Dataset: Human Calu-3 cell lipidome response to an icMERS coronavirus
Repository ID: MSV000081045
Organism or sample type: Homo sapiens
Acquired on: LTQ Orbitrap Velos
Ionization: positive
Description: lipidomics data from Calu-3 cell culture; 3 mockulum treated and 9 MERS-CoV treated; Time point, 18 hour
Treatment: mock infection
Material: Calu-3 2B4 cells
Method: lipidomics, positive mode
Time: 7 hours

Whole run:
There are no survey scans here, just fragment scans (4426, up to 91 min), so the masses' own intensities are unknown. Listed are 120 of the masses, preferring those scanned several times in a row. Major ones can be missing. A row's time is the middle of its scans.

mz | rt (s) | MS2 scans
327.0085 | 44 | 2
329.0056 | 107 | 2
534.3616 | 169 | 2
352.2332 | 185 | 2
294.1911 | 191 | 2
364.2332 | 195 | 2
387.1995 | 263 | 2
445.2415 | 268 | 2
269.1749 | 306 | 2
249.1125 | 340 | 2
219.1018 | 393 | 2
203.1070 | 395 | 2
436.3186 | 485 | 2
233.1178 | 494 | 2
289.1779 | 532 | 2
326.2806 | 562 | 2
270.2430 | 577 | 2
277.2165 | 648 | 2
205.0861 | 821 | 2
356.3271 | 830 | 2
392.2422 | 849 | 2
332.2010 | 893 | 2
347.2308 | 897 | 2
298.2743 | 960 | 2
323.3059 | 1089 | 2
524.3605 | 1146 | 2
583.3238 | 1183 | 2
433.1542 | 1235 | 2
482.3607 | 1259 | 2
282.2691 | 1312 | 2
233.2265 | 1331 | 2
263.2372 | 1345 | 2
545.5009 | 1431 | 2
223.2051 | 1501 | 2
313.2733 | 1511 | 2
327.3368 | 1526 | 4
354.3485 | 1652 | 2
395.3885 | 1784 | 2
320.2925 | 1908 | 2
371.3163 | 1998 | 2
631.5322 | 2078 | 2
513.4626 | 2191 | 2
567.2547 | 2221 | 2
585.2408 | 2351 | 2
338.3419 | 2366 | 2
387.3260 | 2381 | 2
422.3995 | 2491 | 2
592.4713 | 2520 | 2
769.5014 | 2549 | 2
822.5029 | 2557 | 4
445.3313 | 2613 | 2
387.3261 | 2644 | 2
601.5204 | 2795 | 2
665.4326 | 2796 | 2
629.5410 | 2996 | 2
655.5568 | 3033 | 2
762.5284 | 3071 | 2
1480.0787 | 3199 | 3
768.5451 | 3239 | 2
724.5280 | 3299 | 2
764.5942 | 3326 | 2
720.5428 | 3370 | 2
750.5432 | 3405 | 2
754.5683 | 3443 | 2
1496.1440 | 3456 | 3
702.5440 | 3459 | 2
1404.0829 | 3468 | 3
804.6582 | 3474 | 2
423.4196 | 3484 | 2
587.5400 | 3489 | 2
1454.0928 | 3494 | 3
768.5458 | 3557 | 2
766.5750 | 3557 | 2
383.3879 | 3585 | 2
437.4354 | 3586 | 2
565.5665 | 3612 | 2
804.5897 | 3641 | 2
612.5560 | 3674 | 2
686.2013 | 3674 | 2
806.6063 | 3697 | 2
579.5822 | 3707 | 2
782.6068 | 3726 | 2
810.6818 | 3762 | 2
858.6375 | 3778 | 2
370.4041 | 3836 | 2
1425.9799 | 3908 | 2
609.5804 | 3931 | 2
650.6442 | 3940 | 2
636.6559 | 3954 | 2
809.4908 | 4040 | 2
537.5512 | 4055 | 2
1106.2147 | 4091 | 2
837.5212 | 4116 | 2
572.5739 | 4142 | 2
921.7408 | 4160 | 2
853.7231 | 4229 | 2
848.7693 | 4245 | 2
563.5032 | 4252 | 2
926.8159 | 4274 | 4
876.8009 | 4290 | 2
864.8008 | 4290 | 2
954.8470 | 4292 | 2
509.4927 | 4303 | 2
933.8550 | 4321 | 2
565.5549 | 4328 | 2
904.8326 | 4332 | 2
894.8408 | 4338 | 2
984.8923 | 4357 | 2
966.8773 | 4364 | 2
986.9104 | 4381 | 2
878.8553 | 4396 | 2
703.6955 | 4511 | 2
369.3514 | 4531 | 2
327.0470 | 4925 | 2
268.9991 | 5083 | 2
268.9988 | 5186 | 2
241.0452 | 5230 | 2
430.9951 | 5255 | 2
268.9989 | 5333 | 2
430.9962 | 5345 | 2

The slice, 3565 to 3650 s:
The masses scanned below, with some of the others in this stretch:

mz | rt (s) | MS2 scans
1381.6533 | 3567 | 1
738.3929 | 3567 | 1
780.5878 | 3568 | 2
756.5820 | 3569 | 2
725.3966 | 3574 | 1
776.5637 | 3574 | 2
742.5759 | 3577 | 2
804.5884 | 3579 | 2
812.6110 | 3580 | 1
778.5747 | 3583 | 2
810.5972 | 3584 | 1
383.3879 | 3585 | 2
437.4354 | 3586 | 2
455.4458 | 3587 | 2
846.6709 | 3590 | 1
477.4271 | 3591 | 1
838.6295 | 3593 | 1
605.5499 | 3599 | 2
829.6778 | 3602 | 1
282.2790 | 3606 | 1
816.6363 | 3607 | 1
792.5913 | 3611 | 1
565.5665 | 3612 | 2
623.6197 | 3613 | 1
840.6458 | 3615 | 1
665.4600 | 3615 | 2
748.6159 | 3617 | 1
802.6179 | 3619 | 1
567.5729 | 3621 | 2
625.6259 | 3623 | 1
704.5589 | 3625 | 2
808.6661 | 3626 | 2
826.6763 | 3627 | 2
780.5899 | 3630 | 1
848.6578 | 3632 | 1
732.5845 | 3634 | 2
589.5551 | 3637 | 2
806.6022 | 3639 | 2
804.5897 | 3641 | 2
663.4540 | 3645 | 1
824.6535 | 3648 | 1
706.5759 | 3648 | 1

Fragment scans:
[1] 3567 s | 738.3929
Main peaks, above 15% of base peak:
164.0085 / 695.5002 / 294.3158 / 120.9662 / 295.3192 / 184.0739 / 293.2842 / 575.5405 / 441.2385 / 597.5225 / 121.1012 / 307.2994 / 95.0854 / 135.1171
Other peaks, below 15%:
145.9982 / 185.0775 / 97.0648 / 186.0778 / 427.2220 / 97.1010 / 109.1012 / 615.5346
Low-mass fragments fit 135.1171 C10H15+, 121.1012 C9H13+, 109.1012 C8H13+, 97.1010 C7H13+, 97.0648 C6H9O+, 95.0854 C7H11+.

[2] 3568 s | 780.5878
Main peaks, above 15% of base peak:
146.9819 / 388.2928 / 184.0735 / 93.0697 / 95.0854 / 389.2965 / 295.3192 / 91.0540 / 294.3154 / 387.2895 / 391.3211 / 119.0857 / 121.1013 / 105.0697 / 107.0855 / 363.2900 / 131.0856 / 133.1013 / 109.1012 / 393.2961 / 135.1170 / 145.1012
Best ion formula, uncertain: C45H83NO7P+. Estimated probability 0.89. Class: Glycerophospholipids. This scan alone may not settle the call.
Assigned peaks:
- 391.3211 C25H43O3+
- 387.2895 C25H39O3+
- 363.2900 C23H39O3+
- 294.3154 C20H40N+
- 184.0735 C5H15NO4P+
- 145.1012 C11H13+
- 135.1170 C10H15+
- 133.1013 C10H13+
- 131.0856 C10H11+
- 121.1013 C9H13+
- 119.0857 C9H11+
- 109.1012 C8H13+
- 107.0855 C8H11+
- 105.0697 C8H9+
- 95.0854 C7H11+
- 93.0697 C7H9+
- 91.0540 C7H7+

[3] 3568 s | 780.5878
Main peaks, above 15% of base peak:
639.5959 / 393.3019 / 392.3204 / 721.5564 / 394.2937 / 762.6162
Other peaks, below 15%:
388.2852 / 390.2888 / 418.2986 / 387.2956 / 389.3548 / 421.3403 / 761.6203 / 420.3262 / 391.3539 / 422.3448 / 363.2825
Best ion formula, uncertain: C45H83NO7P+. Estimated probability 0.84. Class: Glycerophospholipids. This scan alone may not settle the call.
Assigned peaks:
- 721.5564 C43H78O6P+ loss of C2H5NO
- 639.5959 C43H77NO2+•
- 420.3262 C29H42NO+
- 393.3019 C24H41O4+
- 388.2852 C24H38NO3+

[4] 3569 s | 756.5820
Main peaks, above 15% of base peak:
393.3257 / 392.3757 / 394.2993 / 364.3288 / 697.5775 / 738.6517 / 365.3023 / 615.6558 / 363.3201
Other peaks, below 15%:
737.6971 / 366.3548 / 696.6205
Ion formula C43H81NO7P+; adduct and structure open. What was isolated is the M+2 isotope of that ion.

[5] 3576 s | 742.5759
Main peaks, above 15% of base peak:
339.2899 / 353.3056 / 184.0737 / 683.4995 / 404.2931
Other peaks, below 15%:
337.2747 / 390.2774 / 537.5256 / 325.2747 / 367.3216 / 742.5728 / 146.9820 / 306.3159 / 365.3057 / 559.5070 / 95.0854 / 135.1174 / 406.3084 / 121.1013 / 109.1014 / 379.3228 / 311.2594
Best ion formula, uncertain: C42H81NO7P+.
Assigned peaks:
- 742.5728 C42H81NO7P+ precursor
- 683.4995 C39H72O7P+ loss of C3H9N
- 537.5256 C35H69O3+
- 404.2931 C21H43NO4P+
- 390.2774 C20H41NO4P+
- 367.3216 C23H43O3+
- 353.3056 C22H41O3+
- 339.2899 C21H39O3+
- 337.2747 C21H37O3+
- 325.2747 C20H37O3+
- 306.3159 C21H40N+
- 184.0737 C5H15NO4P+

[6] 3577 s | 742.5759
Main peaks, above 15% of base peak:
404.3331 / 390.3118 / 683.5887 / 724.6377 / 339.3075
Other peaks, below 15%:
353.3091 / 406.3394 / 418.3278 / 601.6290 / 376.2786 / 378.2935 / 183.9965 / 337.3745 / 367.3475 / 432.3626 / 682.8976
Best ion formula, uncertain: C42H81NO7P+. This scan alone may not settle the call.

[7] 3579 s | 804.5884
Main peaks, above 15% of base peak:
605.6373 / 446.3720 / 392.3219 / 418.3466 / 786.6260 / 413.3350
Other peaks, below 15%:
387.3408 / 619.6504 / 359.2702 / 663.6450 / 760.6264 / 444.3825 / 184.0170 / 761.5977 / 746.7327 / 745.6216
Ion formula C47H83NO7P+; adduct and structure open. This scan alone may not settle the call.

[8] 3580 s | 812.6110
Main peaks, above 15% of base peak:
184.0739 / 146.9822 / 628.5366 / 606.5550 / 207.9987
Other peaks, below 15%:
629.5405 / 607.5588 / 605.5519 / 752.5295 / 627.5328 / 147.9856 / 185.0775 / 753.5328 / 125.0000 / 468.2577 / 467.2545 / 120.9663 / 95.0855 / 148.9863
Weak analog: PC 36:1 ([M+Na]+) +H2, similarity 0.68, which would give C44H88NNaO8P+.

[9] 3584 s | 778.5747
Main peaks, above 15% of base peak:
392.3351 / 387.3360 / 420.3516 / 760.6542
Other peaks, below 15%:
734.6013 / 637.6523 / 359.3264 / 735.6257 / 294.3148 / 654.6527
Ion formula C45H81NO7P+; adduct and structure open. This scan alone may not settle the call.

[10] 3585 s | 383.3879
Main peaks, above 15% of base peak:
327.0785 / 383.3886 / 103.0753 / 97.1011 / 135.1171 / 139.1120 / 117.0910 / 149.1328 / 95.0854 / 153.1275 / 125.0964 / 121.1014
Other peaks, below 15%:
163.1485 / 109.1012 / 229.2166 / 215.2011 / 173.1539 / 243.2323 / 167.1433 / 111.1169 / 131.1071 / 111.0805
Ion C25H51O2+, likely [M+H]+ of C25H50O2; structure open. Estimated probability 0.87. Class: Fatty Acyls.
Possible structures for C25H50O2 [M+H]+ (probability):
- 0.38 Methyl tetracosanoate, CCCCCCCCCCCCCCCCCCCCCCCC(=O)OC
- 0.62 other
Assigned peaks:
- 383.3886 C25H51O2+ precursor
- 243.2323 C15H31O2+
- 229.2166 C14H29O2+
- 215.2011 C13H27O2+
- 173.1539 C10H21O2+
- 167.1433 C11H19O+
- 163.1485 C12H19+
- 153.1275 C10H17O+
- 149.1328 C11H17+
- 139.1120 C9H15O+
- 135.1171 C10H15+
- 131.1071 C7H15O2+
- 125.0964 C8H13O+
- 121.1014 C9H13+
- 117.0910 C6H13O2+
- 111.1169 C8H15+
- 111.0805 C7H11O+
- 109.1012 C8H13+
- 103.0753 C5H11O2+
- 97.1011 C7H13+
- 95.0854 C7H11+

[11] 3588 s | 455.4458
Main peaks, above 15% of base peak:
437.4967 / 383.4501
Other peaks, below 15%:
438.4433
Best ion formula, uncertain: C29H59O3+. This scan alone may not settle the call. Much of the strong signal is not assigned to this ion.

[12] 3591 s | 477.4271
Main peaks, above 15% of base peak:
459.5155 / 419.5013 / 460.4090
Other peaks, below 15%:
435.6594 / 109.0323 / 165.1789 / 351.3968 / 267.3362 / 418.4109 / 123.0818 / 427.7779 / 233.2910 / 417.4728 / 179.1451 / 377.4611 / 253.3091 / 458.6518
Best ion formula, uncertain: C29H58NaO3+. This ion alone may not settle the call.

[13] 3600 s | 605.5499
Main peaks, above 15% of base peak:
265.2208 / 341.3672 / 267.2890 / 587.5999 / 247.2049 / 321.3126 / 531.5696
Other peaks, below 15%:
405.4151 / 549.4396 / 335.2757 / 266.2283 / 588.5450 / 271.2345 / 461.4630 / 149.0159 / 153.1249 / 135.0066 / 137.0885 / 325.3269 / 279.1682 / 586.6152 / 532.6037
Best ion formula, uncertain: C39H73O4+.

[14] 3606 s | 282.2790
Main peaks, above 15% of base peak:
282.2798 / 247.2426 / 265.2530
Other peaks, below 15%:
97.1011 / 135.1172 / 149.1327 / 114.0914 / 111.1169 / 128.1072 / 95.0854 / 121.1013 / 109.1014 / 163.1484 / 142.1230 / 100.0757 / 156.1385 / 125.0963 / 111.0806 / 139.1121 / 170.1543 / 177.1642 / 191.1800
Tentatively the lipid FA 18:1 amide (C18H35NO, [M+H]+). Estimated probability 0.61.
Assigned peaks:
- 282.2798 C18H36NO+ precursor
- 265.2530 C18H33O+ loss of NH3
- 247.2426 C18H31+ loss of H2O + NH3
- 170.1543 C10H20NO+
- 156.1385 C9H18NO+
- 149.1327 C11H17+
- 142.1230 C8H16NO+
- 139.1121 C9H15O+
- 135.1172 C10H15+
- 128.1072 C7H14NO+
- 125.0963 C8H13O+
- 121.1013 C9H13+
- 114.0914 C6H12NO+
- 111.1169 C8H15+
- 111.0806 C7H11O+
- 109.1014 C8H13+
- 100.0757 C5H10NO+
- 97.1011 C7H13+
- 95.0854 C7H11+

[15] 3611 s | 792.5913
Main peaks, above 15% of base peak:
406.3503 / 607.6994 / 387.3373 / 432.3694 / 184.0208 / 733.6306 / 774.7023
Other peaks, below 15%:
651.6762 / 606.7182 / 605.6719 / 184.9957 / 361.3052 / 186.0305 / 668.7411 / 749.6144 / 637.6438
Best ion formula, uncertain: C46H83NO7P+. This scan alone may not settle the call.

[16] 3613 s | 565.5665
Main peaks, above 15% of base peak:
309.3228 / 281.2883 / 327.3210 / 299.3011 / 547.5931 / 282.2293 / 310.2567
Ion formula C36H73N2O2+; adduct and structure open. This scan alone may not settle the call. Much of the strong signal is not assigned to this ion.

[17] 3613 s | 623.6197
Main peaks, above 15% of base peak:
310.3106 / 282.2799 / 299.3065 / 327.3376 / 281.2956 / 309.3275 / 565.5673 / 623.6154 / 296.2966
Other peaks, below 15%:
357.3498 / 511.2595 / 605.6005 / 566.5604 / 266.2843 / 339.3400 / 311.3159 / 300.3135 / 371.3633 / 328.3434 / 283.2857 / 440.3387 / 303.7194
Best ion formula, uncertain: C38H79N4O2+. This scan alone may not settle the call. Estimated probability 0.72.
Possible structures for C38H78N4O2 [M+H]+ (probability):
- 0.27 CCCCCCCCCCCCCCCC(=O)NCCNCCNCCNC(=O)CCCCCCCCCCCCCCC
- 0.73 other
Assigned peaks:
- 623.6154 C38H79N4O2+ precursor
- 565.5673 C36H73N2O2+ loss of C2H6N2
- 371.3633 C22H47N2O2+
- 327.3376 C20H43N2O+
- 310.3106 C20H40NO+
- 309.3275 C20H41N2+
- 299.3065 C18H39N2O+
- 282.2799 C18H36NO+
- 281.2956 C18H37N2+
- 266.2843 C18H36N+

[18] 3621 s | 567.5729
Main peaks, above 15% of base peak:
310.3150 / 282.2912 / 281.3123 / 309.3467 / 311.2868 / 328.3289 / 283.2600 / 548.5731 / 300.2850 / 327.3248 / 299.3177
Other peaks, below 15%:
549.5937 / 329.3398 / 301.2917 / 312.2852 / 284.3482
Best ion formula, uncertain: C36H73N2O2+. What was isolated is the M+2 isotope of that ion.

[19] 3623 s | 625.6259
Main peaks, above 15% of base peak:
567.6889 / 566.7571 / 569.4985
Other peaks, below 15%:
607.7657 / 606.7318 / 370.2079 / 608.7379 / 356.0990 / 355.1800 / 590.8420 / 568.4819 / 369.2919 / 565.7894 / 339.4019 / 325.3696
Reads as inorganic or metal-containing ion. This scan alone may not settle the call. Estimated probability 0.78.

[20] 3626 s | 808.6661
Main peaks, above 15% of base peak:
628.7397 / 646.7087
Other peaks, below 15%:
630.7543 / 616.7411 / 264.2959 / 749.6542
Ion formula C48H90NO8+; adduct and structure open. This scan alone may not settle the call. Much of the strong signal is not assigned to this ion.

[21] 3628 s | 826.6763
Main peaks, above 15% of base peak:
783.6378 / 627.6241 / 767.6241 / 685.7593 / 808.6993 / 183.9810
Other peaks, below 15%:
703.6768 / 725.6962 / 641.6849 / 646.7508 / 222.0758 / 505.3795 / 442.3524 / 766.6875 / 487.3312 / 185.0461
Best ion formula, uncertain: C48H92NO9+. This scan alone may not settle the call.

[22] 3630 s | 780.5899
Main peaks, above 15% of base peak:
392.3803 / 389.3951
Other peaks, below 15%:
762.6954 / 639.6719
Best ion formula, uncertain: C45H83NO7P+. Much of the strong signal is not assigned to this ion.

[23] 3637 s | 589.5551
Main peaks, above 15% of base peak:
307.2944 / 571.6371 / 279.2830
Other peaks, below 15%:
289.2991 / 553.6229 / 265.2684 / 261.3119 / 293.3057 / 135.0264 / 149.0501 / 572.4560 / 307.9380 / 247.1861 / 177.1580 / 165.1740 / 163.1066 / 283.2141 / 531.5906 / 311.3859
Ion formula C39H73O3+; adduct and structure open. This scan alone may not settle the call. Much of the strong signal is not assigned to this ion.

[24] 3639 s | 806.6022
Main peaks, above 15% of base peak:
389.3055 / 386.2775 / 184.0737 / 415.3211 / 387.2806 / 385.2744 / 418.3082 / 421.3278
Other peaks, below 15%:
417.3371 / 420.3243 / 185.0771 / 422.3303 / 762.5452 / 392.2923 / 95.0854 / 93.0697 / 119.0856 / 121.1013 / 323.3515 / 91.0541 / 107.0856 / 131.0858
Best ion formula, uncertain: C47H85NO7P+. Estimated probability 0.80.
Assigned peaks:
- 762.5452 C44H77NO7P+ loss of C3H8
- 420.3243 C22H47NO4P+
- 418.3082 C22H45NO4P+
- 417.3371 C27H45O3+
- 415.3211 C27H43O3+
- 392.2923 C20H43NO4P+
- 389.3055 C25H41O3+
- 385.2744 C25H37O3+
- 184.0737 C5H15NO4P+
- 131.0858 C10H11+
- 121.1013 C9H13+
- 119.0856 C9H11+
- 107.0856 C8H11+
- 95.0854 C7H11+
- 93.0697 C7H9+
- 91.0541 C7H7+

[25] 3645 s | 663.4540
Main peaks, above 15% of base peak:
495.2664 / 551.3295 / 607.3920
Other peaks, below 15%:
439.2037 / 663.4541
[M+H]+ of C42H63O4P; probably Tris(2,4-di-tert-butylphenyl)phosphate, CC(C)(C)c1ccc(OP(=O)(Oc2ccc(C(C)(C)C)cc2C(C)(C)C)Oc2ccc(C(C)(C)C)cc2C(C)(C)C)c(C(C)(C)C)c1 or a near isomer. Estimated probability 0.75. Class: Organic phosphoric acids and derivatives.
Possible structures for C42H63O4P [M+H]+ (probability):
- 0.40 Tris(2,4-di-tert-butylphenyl)phosphate, CC(C)(C)c1ccc(OP(=O)(Oc2ccc(C(C)(C)C)cc2C(C)(C)C)Oc2ccc(C(C)(C)C)cc2C(C)(C)C)c(C(C)(C)C)c1
- 0.04 tris(3,5-ditert-butylphenyl) phosphate, CC(C)(C)c1cc(OP(=O)(Oc2cc(C(C)(C)C)cc(C(C)(C)C)c2)Oc2cc(C(C)(C)C)cc(C(C)(C)C)c2)cc(C(C)(C)C)c1
- 0.56 other
Assigned peaks:
- 663.4541 C42H64O4P+ precursor
- 607.3920 C38H56O4P+ loss of C4H8
- 551.3295 C34H48O4P+
- 495.2664 C30H40O4P+
- 439.2037 C26H32O4P+

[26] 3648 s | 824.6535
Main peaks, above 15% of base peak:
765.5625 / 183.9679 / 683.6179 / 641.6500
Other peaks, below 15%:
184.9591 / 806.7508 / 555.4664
Best ion formula, uncertain: C48H91NO7P+. This scan alone may not settle the call.

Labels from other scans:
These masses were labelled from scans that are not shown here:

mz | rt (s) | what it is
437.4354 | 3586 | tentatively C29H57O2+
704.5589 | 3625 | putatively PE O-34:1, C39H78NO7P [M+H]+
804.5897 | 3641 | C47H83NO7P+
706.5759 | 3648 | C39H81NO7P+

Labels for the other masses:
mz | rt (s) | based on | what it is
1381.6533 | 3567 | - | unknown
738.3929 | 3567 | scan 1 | unknown
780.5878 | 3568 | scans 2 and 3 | tentatively C45H83NO7P+
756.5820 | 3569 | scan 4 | perhaps an isotope peak of C43H81NO7P+
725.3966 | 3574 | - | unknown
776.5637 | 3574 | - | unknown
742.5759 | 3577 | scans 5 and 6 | tentatively C42H81NO7P+
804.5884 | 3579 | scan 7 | probably C47H83NO7P+
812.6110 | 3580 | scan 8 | unknown
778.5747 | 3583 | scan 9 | probably C45H81NO7P+
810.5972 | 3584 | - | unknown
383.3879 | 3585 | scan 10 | probably C25H50O2 [M+H]+
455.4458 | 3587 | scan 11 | tentatively C29H59O3+ (the spectrum may be mixed)
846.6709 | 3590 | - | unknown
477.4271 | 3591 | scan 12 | tentatively C29H58NaO3+
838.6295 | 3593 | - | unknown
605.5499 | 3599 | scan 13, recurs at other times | tentatively C39H73O4+ (perhaps background, or a peak's tail)
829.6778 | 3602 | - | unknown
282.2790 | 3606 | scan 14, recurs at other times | tentatively FA 18:1 amide, C18H35NO [M+H]+, usually a lab contaminant (perhaps background, or a peak's tail)
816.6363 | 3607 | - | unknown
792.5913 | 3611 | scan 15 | tentatively C46H83NO7P+
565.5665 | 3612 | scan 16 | probably C36H73N2O2+ (the spectrum may be mixed)
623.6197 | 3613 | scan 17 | tentatively C38H79N4O2+
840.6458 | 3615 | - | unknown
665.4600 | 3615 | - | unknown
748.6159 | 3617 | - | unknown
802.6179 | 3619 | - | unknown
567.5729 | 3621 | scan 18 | perhaps an isotope peak of C36H73N2O2+
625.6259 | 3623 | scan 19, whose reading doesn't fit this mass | unknown
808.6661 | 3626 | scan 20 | probably C48H90NO8+ (the spectrum may be mixed)
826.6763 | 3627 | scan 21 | tentatively C48H92NO9+
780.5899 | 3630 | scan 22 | tentatively C45H83NO7P+ (the spectrum may be mixed)
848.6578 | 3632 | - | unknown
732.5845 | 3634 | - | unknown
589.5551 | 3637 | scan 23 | probably C39H73O3+ (the spectrum may be mixed)
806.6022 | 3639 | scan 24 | tentatively C47H85NO7P+
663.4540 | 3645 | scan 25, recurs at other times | likely Tris(2,4-di-tert-butylphenyl)phosphate or an isomer, C42H63O4P [M+H]+, usually a lab contaminant (perhaps background, or a peak's tail)
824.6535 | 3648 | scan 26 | tentatively C48H91NO7P+